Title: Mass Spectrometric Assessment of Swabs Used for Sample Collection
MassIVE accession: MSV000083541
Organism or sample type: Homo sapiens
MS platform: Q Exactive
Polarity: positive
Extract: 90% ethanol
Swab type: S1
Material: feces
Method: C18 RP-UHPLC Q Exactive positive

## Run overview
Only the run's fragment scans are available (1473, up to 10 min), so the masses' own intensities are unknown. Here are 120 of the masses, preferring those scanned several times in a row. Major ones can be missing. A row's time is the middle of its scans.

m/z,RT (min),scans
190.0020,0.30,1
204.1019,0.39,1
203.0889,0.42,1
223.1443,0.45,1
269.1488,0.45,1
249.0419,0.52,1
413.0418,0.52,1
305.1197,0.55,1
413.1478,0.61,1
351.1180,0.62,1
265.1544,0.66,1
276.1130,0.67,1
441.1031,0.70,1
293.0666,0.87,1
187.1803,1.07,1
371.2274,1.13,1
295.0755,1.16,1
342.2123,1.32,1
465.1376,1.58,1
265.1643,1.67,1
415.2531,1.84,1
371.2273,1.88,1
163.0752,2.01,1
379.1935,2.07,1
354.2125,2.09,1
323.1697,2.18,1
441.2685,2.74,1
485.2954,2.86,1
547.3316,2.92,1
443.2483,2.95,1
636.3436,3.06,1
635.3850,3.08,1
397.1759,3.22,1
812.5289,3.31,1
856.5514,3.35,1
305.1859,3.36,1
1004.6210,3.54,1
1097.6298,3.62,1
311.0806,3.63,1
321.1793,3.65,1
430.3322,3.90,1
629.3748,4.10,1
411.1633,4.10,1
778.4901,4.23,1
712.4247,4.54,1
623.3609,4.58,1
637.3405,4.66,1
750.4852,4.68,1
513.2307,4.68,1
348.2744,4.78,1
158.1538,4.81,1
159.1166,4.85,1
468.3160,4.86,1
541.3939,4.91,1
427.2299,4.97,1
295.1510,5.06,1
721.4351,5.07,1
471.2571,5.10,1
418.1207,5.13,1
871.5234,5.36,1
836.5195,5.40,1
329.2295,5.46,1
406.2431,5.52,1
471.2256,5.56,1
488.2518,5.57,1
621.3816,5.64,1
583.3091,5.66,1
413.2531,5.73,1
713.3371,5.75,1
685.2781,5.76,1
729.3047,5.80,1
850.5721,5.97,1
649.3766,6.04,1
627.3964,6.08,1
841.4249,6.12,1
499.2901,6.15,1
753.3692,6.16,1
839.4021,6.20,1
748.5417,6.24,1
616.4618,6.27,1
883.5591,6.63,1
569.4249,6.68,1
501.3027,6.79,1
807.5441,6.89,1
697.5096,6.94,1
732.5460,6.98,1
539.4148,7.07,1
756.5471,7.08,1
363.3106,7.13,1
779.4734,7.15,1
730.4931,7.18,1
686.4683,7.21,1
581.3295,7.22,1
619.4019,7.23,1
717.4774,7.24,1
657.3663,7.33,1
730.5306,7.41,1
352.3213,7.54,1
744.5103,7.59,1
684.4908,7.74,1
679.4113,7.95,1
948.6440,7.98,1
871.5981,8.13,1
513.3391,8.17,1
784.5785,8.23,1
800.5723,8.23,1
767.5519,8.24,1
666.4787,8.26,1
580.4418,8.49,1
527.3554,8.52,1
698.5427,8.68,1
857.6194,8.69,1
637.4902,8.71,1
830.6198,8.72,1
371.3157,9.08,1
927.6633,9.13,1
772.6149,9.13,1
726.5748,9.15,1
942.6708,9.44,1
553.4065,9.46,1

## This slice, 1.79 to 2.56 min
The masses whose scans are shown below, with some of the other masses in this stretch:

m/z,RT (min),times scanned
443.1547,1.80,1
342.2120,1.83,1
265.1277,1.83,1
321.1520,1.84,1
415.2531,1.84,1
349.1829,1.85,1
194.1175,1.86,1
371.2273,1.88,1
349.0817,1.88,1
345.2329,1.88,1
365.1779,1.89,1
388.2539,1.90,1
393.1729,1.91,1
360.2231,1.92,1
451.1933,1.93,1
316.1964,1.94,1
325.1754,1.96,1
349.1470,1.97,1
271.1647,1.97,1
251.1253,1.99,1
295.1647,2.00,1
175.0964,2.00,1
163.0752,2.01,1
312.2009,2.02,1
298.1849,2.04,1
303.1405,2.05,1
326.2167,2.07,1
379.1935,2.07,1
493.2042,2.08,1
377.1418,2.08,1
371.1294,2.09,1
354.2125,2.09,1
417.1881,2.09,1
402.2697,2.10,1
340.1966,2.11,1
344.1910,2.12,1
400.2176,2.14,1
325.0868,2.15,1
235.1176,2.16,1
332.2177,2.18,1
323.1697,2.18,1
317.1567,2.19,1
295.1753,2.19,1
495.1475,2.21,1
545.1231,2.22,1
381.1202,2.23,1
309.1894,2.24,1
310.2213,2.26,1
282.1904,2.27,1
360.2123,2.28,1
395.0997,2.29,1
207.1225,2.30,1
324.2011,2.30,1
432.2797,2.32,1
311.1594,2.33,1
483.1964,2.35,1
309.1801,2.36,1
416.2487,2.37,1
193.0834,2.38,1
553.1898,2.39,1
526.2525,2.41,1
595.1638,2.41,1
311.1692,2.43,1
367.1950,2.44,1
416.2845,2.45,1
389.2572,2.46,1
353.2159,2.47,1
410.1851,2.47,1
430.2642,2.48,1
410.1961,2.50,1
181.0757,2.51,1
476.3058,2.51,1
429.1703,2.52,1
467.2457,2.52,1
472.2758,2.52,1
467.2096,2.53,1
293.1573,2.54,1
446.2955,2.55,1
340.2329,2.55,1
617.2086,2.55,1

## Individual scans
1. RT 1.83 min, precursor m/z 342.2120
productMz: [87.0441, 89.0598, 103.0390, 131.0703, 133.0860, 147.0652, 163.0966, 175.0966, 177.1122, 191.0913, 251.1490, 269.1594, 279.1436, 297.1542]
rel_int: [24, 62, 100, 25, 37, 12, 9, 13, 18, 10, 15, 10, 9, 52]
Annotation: Tentatively CCOC(=O)COCCOCCOCCOCCOCCO or a related isomer (C14H28O8, [M+NH4]+).
Peak assignments:
- m/z 87.0441 C4H7O2+
- m/z 89.0598 C4H9O2+
- m/z 103.0390 C4H7O3+
- m/z 131.0703 C6H11O3+
- m/z 147.0652 C6H11O4+
- m/z 163.0966 C7H15O4+
- m/z 175.0966 C8H15O4+
- m/z 251.1490 C11H23O6+ loss of C3H9NO2
- m/z 269.1594 C11H25O7+ loss of C3H7NO
- m/z 279.1436 C12H23O7+
- m/z 297.1542 C12H25O8+ loss of C2H7N
Chance of each structure for C14H28O8 [M+NH4]+:
- CCOC(=O)COCCOCCOCCOCCOCCO, p=0.42
- other, p=0.58

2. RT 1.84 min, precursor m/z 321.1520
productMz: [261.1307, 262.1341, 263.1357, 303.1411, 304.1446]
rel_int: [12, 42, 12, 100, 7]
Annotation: Precursor loses H2O to 303.1411, C2H4O2 to 261.1307.

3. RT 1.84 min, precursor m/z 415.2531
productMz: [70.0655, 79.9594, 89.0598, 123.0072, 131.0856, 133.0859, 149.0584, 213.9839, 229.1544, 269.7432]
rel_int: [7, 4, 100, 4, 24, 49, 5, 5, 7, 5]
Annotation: [M+H]+ of C18H38O10, probably Nonaethylene glycol, OCCOCCOCCOCCOCCOCCOCCOCCOCCO.
Peak assignments:
- m/z 89.0598 C4H9O2+
- m/z 131.0856 C10H11+
Chance of each structure for C18H38O10 [M+H]+:
- Nonaethylene glycol, OCCOCCOCCOCCOCCOCCOCCOCCOCCO, p=0.72
- other, p=0.28

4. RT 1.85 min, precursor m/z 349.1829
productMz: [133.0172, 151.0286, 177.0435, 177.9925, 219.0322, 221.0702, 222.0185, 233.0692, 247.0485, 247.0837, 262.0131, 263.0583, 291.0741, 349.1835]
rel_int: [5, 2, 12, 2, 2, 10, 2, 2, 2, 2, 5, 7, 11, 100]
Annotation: Composition C14H30NaO8+; not identified further. Another ion of the same compound would help confirm this.

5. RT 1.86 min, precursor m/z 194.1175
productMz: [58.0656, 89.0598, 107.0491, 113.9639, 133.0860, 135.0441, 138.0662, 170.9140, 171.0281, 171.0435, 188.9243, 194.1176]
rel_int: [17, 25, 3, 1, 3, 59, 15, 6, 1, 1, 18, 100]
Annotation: Tentatively (4-carboxyphenyl)methyl-trimethylazanium, C[N+](C)(C)Cc1ccc(C(=O)O)cc1 or a related isomer (C11H16NO2, [M]+).
Peak assignments:
- m/z 58.0656 C3H8N+
- m/z 107.0491 C7H7O+ loss of C4H9NO
- m/z 135.0441 C8H7O2+ loss of C3H9N
- m/z 194.1176 precursor
Chance of each structure for C11H16NO2 [M]+:
- (4-carboxyphenyl)methyl-trimethylazanium, C[N+](C)(C)Cc1ccc(C(=O)O)cc1, p=0.49
- (3-carboxyphenyl)methyl-trimethylazanium, C[N+](C)(C)Cc1cccc(C(=O)O)c1, p=0.03
- other, p=0.48

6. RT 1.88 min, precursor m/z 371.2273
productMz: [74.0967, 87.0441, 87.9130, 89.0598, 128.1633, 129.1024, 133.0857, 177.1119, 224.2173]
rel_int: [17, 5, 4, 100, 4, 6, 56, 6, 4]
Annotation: [M+H]+ of C16H34O9; best candidate, uncertain: Octaethylene glycol, OCCOCCOCCOCCOCCOCCOCCOCCO.
Peak assignments:
- m/z 87.0441 C4H7O2+
- m/z 89.0598 C4H9O2+
Chance of each structure for C16H34O9 [M+H]+:
- Octaethylene glycol, OCCOCCOCCOCCOCCOCCOCCOCCO, p=0.63
- other, p=0.37

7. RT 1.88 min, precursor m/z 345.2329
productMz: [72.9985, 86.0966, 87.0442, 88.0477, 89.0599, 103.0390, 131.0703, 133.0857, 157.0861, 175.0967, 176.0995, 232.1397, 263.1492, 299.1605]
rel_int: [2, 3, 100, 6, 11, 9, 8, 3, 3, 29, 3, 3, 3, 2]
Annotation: By mass alone: 131.0703 C6H11O3+, 103.0390 C4H7O3+, 89.0599 C4H9O2+, 87.0442 C4H7O2+.

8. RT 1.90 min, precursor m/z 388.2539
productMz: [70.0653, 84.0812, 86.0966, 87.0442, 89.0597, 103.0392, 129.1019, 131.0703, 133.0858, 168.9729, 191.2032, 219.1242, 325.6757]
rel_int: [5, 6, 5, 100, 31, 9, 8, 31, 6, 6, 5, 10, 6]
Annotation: Elutes with scan 6, and the two masses fit one molecule, C16H34O9, as [M+H]+ there and [M+NH4]+ here. [M+NH4]+ of C16H34O9; best candidate, uncertain: Octaethylene glycol, OCCOCCOCCOCCOCCOCCOCCOCCO.
Peak assignments:
- m/z 87.0442 C4H7O2+
- m/z 89.0597 C4H9O2+
- m/z 103.0392 C4H7O3+
- m/z 131.0703 C6H11O3+
Chance of each structure for C16H34O9 [M+NH4]+:
- Octaethylene glycol, OCCOCCOCCOCCOCCOCCOCCOCCO, p=0.63
- other, p=0.37

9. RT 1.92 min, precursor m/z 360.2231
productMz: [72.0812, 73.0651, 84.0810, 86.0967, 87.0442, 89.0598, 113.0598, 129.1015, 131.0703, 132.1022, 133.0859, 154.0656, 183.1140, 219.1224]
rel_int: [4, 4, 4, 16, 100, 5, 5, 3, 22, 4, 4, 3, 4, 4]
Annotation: By mass alone: 131.0703 C6H11O3+, 113.0598 C6H9O2+, 87.0442 C4H7O2+, 86.0967 C5H12N+. Often a marker: 86.0967 (leucine or isoleucine immonium); isomers are possible.

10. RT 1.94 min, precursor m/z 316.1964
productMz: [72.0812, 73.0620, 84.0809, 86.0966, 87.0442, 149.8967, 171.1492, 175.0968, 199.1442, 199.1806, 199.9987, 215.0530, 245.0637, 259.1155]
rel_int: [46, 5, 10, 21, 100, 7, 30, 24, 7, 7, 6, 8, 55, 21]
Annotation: Ion formula probably C12H30NO8+. Another ion of the same compound would help confirm this.
Peak assignments:
- m/z 72.0812 C4H10N+
- m/z 84.0809 C5H10N+
- m/z 86.0966 C5H12N+
- m/z 87.0442 C4H7O2+

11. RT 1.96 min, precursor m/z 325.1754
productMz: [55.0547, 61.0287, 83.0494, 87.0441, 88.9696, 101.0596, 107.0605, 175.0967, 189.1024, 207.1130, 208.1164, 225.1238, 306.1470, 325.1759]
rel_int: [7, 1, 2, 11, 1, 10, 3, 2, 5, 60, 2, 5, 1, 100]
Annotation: Ion formula probably C16H25N2O5+. Another ion of the same compound would help confirm this.
Peak assignments:
- m/z 55.0547 C4H7+
- m/z 83.0494 C5H7O+
- m/z 87.0441 C4H7O2+
- m/z 101.0596 C5H9O2+
- m/z 107.0605 C6H7N2+
- m/z 189.1024 C11H13N2O+
- m/z 207.1130 C11H15N2O2+
- m/z 225.1238 C11H17N2O3+
- m/z 325.1759 precursor

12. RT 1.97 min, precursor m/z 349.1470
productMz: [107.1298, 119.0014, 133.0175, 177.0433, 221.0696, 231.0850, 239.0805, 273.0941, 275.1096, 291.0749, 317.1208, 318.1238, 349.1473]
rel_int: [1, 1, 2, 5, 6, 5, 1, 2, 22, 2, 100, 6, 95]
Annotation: Likely formula C13H26O9 ([M+Na]+, ion C13H26NaO9+).
Peak assignments:
- m/z 231.0850 C8H16NaO6+
- m/z 275.1096 C10H20NaO7+ loss of C3H6O2
- m/z 317.1208 C12H22NaO8+ loss of CH4O
- m/z 349.1473 precursor

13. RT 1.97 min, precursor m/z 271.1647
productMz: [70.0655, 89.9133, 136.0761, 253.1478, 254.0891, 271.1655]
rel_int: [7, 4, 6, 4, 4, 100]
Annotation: Ion formula probably C13H23N2O4+.
Peak assignments:
- m/z 70.0655 C4H8N+
- m/z 136.0761 C8H10NO+
- m/z 271.1655 precursor

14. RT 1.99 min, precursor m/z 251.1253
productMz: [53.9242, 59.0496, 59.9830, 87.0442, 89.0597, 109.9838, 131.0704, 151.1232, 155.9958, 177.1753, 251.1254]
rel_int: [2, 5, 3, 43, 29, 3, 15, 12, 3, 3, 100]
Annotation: Composition C12H20NaO4+; not identified further. Another ion of the same compound would help confirm this.
Peak assignments:
- m/z 59.0496 C3H7O+
- m/z 87.0442 C4H7O2+
- m/z 89.0597 C4H9O2+
- m/z 131.0704 C6H11O3+
- m/z 251.1254 precursor

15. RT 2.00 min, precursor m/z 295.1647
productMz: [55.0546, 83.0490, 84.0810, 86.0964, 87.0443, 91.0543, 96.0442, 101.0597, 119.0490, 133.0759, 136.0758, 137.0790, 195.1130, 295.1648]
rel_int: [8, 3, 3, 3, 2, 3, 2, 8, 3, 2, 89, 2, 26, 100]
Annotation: Likely formula C15H22N2O4 ([M+H]+, ion C15H23N2O4+).
Peak assignments:
- m/z 55.0546 C4H7+
- m/z 101.0597 C5H9O2+
- m/z 136.0758 C8H10NO+
- m/z 195.1130 C10H15N2O2+
- m/z 295.1648 precursor
Chance of each structure for C15H22N2O4 [M+H]+:
- H-Tyr-Ile-OH, CCC(C)C(NC(=O)C(N)Cc1ccc(O)cc1)C(=O)O, p=0.15
- H-Tyr-Leu-OH, CC(C)CC(NC(=O)C(N)Cc1ccc(O)cc1)C(=O)O, p=0.09
- other, p=0.76

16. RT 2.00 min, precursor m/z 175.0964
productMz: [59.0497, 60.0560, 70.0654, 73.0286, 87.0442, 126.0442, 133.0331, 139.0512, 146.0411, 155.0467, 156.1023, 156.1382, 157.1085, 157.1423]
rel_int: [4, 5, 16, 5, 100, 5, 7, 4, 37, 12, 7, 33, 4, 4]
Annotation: By mass alone: 87.0442 C4H7O2+, 73.0286 C3H5O2+, 70.0654 C4H8N+. Often a marker: 70.0654 (proline immonium); isomers are possible.

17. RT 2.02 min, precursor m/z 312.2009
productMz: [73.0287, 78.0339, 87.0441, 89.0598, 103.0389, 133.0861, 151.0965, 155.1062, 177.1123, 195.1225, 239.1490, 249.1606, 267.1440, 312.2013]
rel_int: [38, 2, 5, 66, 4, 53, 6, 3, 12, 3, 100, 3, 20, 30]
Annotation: Precursor loses C2H7N to 267.1440. Candidate ion formulas, none certain: C13H30NO7+, score 0.80. If C13H30NO7+: assigned product ions: 267.1440 C11H23O7+, 239.1490 C10H23O6+, 151.0965 C6H15O4+, 89.0598 C4H9O2+, 87.0441 C4H7O2+, 73.0287 C3H5O2+.

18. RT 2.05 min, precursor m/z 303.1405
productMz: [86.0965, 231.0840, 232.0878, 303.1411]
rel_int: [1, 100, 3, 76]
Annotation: Likely formula C12H24O7 ([M+Na]+, ion C12H24NaO7+). Another ion of the same compound would help confirm this.
Peak assignments:
- m/z 231.0840 C8H16NaO6+ loss of C4H8O
- m/z 303.1411 precursor

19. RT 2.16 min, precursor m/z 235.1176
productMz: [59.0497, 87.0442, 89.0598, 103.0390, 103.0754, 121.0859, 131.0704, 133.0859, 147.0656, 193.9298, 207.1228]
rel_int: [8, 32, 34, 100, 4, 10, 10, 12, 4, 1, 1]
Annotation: Likely formula C10H18O6 ([M+H]+, ion C10H19O6+).
Peak assignments:
- m/z 59.0497 C3H7O+
- m/z 87.0442 C4H7O2+
- m/z 89.0598 C4H9O2+
- m/z 103.0390 C4H7O3+
- m/z 121.0859 C5H13O3+
- m/z 131.0704 C6H11O3+
Chance of each structure:
- O=C1COCCOCCOCCOCCO1 as [M+H]+ (in silico), p=0.12
- O=C(CO)OCCOCCOCCOCCO as [M+H-H2O]+, p=0.05
- other, p=0.83

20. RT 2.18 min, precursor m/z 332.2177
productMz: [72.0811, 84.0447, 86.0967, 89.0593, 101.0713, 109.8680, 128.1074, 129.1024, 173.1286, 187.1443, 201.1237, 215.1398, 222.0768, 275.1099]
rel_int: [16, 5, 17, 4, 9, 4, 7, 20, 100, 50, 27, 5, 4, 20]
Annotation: Likely formula C15H29N3O5 ([M+H]+, ion C15H30N3O5+).
Peak assignments:
- m/z 72.0811 C4H10N+
- m/z 84.0447 C4H6NO+
- m/z 86.0967 C5H12N+
- m/z 101.0713 C4H9N2O+
- m/z 128.1074 C7H14NO+
- m/z 129.1024 C6H13N2O+
- m/z 173.1286 C8H17N2O2+
- m/z 187.1443 C9H19N2O2+
- m/z 201.1237 C9H17N2O3+
- m/z 215.1398 C10H19N2O3+
Chance of each structure for C15H29N3O5 [M+H]+:
- Thr-Val-Leu, CC(C)CC(NC(=O)C(NC(=O)C(N)C(C)O)C(C)C)C(=O)O, p=0.20
- Thr-Val-Ile, CCC(C)C(NC(=O)C(NC(=O)C(N)C(C)O)C(C)C)C(=O)O, p=0.14
- other, p=0.66

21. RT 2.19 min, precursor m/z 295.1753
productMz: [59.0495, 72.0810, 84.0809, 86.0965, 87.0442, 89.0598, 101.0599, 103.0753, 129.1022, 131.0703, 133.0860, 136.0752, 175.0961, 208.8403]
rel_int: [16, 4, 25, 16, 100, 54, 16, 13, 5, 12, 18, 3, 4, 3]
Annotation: By mass alone: 131.0703 C6H11O3+, 103.0753 C5H11O2+, 101.0599 C5H9O2+, 89.0598 C4H9O2+, 87.0442 C4H7O2+, 86.0965 C5H12N+, 84.0809 C5H10N+, 59.0495 C3H7O+. Often a marker: 89.0598 (polyethylene glycol unit), 86.0965 (leucine or isoleucine immonium), 84.0809 (lysine or pipecolate immonium); isomers are possible. Candidate ion formulas, none certain: C14H23N4O3+, score 0.13.

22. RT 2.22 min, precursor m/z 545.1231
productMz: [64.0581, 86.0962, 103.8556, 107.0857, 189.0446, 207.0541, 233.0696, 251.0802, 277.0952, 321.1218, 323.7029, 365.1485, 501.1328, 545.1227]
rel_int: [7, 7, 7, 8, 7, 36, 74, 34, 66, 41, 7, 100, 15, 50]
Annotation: By mass alone: 107.0857 C8H11+, 86.0962 C5H12N+.

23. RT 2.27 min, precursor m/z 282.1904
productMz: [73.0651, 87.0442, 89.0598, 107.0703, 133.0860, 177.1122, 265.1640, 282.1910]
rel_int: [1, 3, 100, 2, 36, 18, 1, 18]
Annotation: Composition C12H28NO6+; not identified further.
Peak assignments:
- m/z 89.0598 C4H9O2+
- m/z 282.1910 precursor

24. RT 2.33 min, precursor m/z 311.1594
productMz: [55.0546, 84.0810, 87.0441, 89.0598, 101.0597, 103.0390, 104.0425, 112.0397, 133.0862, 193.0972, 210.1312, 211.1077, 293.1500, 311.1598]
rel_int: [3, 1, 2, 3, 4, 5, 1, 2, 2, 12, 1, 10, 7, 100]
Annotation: Ion formula probably C15H23N2O5+.
Peak assignments:
- m/z 55.0546 C4H7+
- m/z 84.0810 C5H10N+
- m/z 87.0441 C4H7O2+
- m/z 89.0598 C4H9O2+
- m/z 101.0597 C5H9O2+
- m/z 103.0390 C4H7O3+
- m/z 112.0397 C5H6NO2+
- m/z 193.0972 C10H13N2O2+
- m/z 211.1077 C10H15N2O3+
- m/z 293.1500 C15H21N2O4+ loss of H2O
- m/z 311.1598 precursor

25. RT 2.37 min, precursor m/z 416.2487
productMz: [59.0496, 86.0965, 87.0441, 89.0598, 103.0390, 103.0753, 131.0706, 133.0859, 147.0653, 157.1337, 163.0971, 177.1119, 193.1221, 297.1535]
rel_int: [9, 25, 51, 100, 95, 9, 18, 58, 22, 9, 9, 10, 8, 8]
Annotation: Composition C17H38NO10+; not identified further.
Peak assignments:
- m/z 59.0496 C3H7O+
- m/z 87.0441 C4H7O2+
- m/z 89.0598 C4H9O2+
- m/z 103.0390 C4H7O3+
- m/z 103.0753 C5H11O2+
- m/z 131.0706 C6H11O3+
- m/z 147.0653 C6H11O4+
- m/z 163.0971 C7H15O4+
- m/z 193.1221 C12H17O2+
- m/z 297.1535 C12H25O8+

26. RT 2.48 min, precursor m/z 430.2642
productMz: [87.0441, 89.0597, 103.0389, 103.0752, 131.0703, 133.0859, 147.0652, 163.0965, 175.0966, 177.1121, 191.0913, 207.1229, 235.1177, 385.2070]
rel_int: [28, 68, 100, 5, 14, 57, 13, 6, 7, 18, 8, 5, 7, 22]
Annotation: [M+NH4]+ of C18H36O10; best candidate, uncertain: CCOC(=O)COCCOCCOCCOCCOCCOCCOCCO.
Peak assignments:
- m/z 87.0441 C4H7O2+
- m/z 89.0597 C4H9O2+
- m/z 103.0389 C4H7O3+
- m/z 103.0752 C5H11O2+
- m/z 131.0703 C6H11O3+
- m/z 147.0652 C6H11O4+
- m/z 163.0965 C7H15O4+
- m/z 175.0966 C8H15O4+
- m/z 191.0913 C8H15O5+
- m/z 207.1229 C9H19O5+
- m/z 235.1177 C10H19O6+
- m/z 385.2070 C16H33O10+ loss of C2H7N
Chance of each structure for C18H36O10 [M+NH4]+:
- CCOC(=O)COCCOCCOCCOCCOCCOCCOCCO, p=0.69
- COC(=O)CCOCCOCCOCCOCCOCCOCCOCCO, p=0.05
- other, p=0.26

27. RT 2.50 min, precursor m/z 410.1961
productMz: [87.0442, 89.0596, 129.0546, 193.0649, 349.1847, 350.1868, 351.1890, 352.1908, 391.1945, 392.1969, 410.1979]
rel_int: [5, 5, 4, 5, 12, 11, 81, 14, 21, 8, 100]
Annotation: By mass alone: 89.0596 C4H9O2+, 87.0442 C4H7O2+.

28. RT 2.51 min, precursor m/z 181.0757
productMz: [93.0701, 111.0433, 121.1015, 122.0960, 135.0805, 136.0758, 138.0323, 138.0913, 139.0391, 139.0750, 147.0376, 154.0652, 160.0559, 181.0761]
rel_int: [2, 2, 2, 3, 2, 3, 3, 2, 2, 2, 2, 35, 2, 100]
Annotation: Composition C12H9N2+; not identified further.
Peak assignments:
- m/z 154.0652 C11H8N+ loss of HCN
- m/z 181.0761 precursor
Chance of each structure for C12H8N2 [M+H]+:
- Phenazine, c1ccc2nc3ccccc3nc2c1, p=0.37
- 1,10-Phenanthroline, c1cnc2c(c1)ccc1cccnc12, p=0.13
- other, p=0.50

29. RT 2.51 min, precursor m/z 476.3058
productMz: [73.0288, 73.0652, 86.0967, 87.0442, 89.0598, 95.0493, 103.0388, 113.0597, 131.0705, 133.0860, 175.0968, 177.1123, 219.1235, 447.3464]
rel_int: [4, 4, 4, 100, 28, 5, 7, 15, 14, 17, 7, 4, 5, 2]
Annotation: [M+NH4]+ of C20H42O11, probably decaethylene glycol, OCCOCCOCCOCCOCCOCCOCCOCCOCCOCCO.
Peak assignments:
- m/z 73.0288 C3H5O2+
- m/z 87.0442 C4H7O2+
- m/z 89.0598 C4H9O2+
- m/z 95.0493 C6H7O+
- m/z 103.0388 C4H7O3+
- m/z 113.0597 C6H9O2+
- m/z 131.0705 C6H11O3+
- m/z 175.0968 C8H15O4+
- m/z 219.1235 C10H19O5+
Chance of each structure for C20H42O11 [M+NH4]+:
- decaethylene glycol, OCCOCCOCCOCCOCCOCCOCCOCCOCCOCCO, p=0.72
- COC(COCCOCCOCCOCCOCCOCCOCCOCCO)OC, p=0.03
- other, p=0.25

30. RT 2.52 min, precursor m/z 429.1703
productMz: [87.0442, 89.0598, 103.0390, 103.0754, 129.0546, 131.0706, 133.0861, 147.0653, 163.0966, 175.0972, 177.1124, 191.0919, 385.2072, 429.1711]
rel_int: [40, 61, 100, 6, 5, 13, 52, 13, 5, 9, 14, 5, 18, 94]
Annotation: By mass alone: 147.0653 C6H11O4+, 131.0706 C6H11O3+, 129.0546 C6H9O3+, 103.0754 C5H11O2+, 103.0390 C4H7O3+, 89.0598 C4H9O2+, 87.0442 C4H7O2+. Often a marker: 89.0598 (polyethylene glycol unit); isomers are possible. Candidate ion formulas, none certain: C15H29N2O12+, score 0.21.

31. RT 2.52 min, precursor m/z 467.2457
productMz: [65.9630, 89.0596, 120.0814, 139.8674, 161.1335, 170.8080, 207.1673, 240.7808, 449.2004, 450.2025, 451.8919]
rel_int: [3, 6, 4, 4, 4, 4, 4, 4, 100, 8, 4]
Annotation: Ion formula probably C19H40NaO11+. Another ion of the same compound would help confirm this.

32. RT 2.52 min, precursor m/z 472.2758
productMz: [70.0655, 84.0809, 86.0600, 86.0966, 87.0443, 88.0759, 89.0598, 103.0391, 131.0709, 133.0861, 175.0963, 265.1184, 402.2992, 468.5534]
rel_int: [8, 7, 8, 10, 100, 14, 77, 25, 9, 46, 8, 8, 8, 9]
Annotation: Likely formula C20H38O11 ([M+NH4]+, ion C20H42NO11+). A better scan would help confirm this.
Peak assignments:
- m/z 87.0443 C4H7O2+
- m/z 89.0598 C4H9O2+
- m/z 103.0391 C4H7O3+
- m/z 131.0709 C6H11O3+
- m/z 175.0963 C8H15O4+

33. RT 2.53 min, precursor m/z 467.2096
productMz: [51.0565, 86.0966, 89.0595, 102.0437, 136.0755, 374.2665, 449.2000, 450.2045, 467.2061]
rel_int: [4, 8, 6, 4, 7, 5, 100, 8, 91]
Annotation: Precursor loses H2O to 449.2000. By mass alone: 136.0755 C8H10NO+, 89.0595 C4H9O2+, 86.0966 C5H12N+.

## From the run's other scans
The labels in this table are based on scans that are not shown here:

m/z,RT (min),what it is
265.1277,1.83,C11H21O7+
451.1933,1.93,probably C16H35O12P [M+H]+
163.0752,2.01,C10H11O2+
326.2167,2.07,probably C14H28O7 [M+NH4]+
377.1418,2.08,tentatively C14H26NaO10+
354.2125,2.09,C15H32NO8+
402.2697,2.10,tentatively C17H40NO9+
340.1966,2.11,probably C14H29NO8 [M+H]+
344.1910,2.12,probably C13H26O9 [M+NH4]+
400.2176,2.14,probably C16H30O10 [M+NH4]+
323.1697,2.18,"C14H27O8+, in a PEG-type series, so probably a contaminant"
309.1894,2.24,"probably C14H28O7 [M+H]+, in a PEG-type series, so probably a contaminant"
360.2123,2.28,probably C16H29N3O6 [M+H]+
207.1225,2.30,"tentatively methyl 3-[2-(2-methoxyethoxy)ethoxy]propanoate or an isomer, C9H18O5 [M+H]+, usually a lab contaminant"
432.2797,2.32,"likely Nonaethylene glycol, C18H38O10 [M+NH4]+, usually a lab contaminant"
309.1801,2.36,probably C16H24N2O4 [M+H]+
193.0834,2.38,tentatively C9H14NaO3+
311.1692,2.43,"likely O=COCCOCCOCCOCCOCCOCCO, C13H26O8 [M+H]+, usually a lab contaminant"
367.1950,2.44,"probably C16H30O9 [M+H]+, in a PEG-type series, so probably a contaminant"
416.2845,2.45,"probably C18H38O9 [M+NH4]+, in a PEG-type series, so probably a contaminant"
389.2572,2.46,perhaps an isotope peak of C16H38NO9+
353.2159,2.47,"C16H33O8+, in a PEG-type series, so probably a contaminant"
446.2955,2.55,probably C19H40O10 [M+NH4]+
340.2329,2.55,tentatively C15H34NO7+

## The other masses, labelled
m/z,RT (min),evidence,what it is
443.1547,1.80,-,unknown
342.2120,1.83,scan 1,"tentatively CCOC(=O)COCCOCCOCCOCCOCCO or an isomer, C14H28O8 [M+NH4]+, usually a lab contaminant"
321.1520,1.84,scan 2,unknown
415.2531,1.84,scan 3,"likely Nonaethylene glycol, C18H38O10 [M+H]+, usually a lab contaminant"
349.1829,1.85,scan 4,probably C14H30NaO8+
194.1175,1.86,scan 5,"tentatively (4-carboxyphenyl)methyl-trimethylazanium or an isomer, C11H16NO2 [M]+, usually a lab contaminant"
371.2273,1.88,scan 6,"tentatively Octaethylene glycol, C16H34O9 [M+H]+, usually a lab contaminant"
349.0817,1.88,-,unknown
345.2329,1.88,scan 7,unknown
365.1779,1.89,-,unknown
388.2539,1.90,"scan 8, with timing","probably [M+NH4]+ of the molecule that gives 371.2273 (tentatively Octaethylene glycol), usually a lab contaminant"
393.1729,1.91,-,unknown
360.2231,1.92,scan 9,unknown
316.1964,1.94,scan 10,tentatively C12H30NO8+
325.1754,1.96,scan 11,tentatively C16H25N2O5+
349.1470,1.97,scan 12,probably C13H26O9 [M+Na]+
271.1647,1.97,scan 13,tentatively C13H23N2O4+
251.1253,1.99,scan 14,probably C12H20NaO4+
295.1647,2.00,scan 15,probably C15H22N2O4 [M+H]+
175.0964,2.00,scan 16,unknown
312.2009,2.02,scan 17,unknown
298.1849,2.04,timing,probably [M+NH4]+ of the molecule that gives 303.1405 (C12H24O7)
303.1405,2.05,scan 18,probably C12H24O7 [M+Na]+
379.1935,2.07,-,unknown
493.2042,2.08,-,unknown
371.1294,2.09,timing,probably [M+2Na-H]+ of the molecule that gives 344.1910 (C13H26O9)
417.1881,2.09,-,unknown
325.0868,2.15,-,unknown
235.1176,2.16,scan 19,probably C10H18O6 [M+H]+
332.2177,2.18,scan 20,probably C15H29N3O5 [M+H]+
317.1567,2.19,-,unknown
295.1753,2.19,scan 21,unknown
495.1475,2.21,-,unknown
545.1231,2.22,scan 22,unknown
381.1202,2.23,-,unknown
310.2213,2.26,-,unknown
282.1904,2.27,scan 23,C12H28NO6+
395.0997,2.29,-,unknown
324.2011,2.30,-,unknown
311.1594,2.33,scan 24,tentatively C15H23N2O5+
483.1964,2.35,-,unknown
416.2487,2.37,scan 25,C17H38NO10+
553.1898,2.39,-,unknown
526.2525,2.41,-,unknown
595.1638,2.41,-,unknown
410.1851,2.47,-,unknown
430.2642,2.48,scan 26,"tentatively CCOC(=O)COCCOCCOCCOCCOCCOCCOCCO, C18H36O10 [M+NH4]+, usually a lab contaminant"
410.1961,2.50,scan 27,unknown
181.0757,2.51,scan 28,C12H9N2+
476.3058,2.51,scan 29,"likely decaethylene glycol, C20H42O11 [M+NH4]+, usually a lab contaminant"
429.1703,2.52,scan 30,unknown
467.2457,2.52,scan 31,tentatively C19H40NaO11+
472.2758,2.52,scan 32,probably C20H38O11 [M+NH4]+
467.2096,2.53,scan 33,unknown
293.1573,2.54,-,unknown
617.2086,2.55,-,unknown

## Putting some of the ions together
- At 1.88 min, 2 masses probably come from one molecule, tentatively Octaethylene glycol (C16H34O9), usually a lab contaminant: 371.2273 [M+H]+ and 388.2539 [M+NH4]+.
- At 2.05 min, 2 masses probably come from one molecule, C12H24O7: 303.1405 [M+Na]+ and 298.1849 [M+NH4]+.
- At 2.12 min, 2 masses probably come from one molecule, C13H26O9: 344.1910 [M+NH4]+ and 371.1294 [M+2Na-H]+.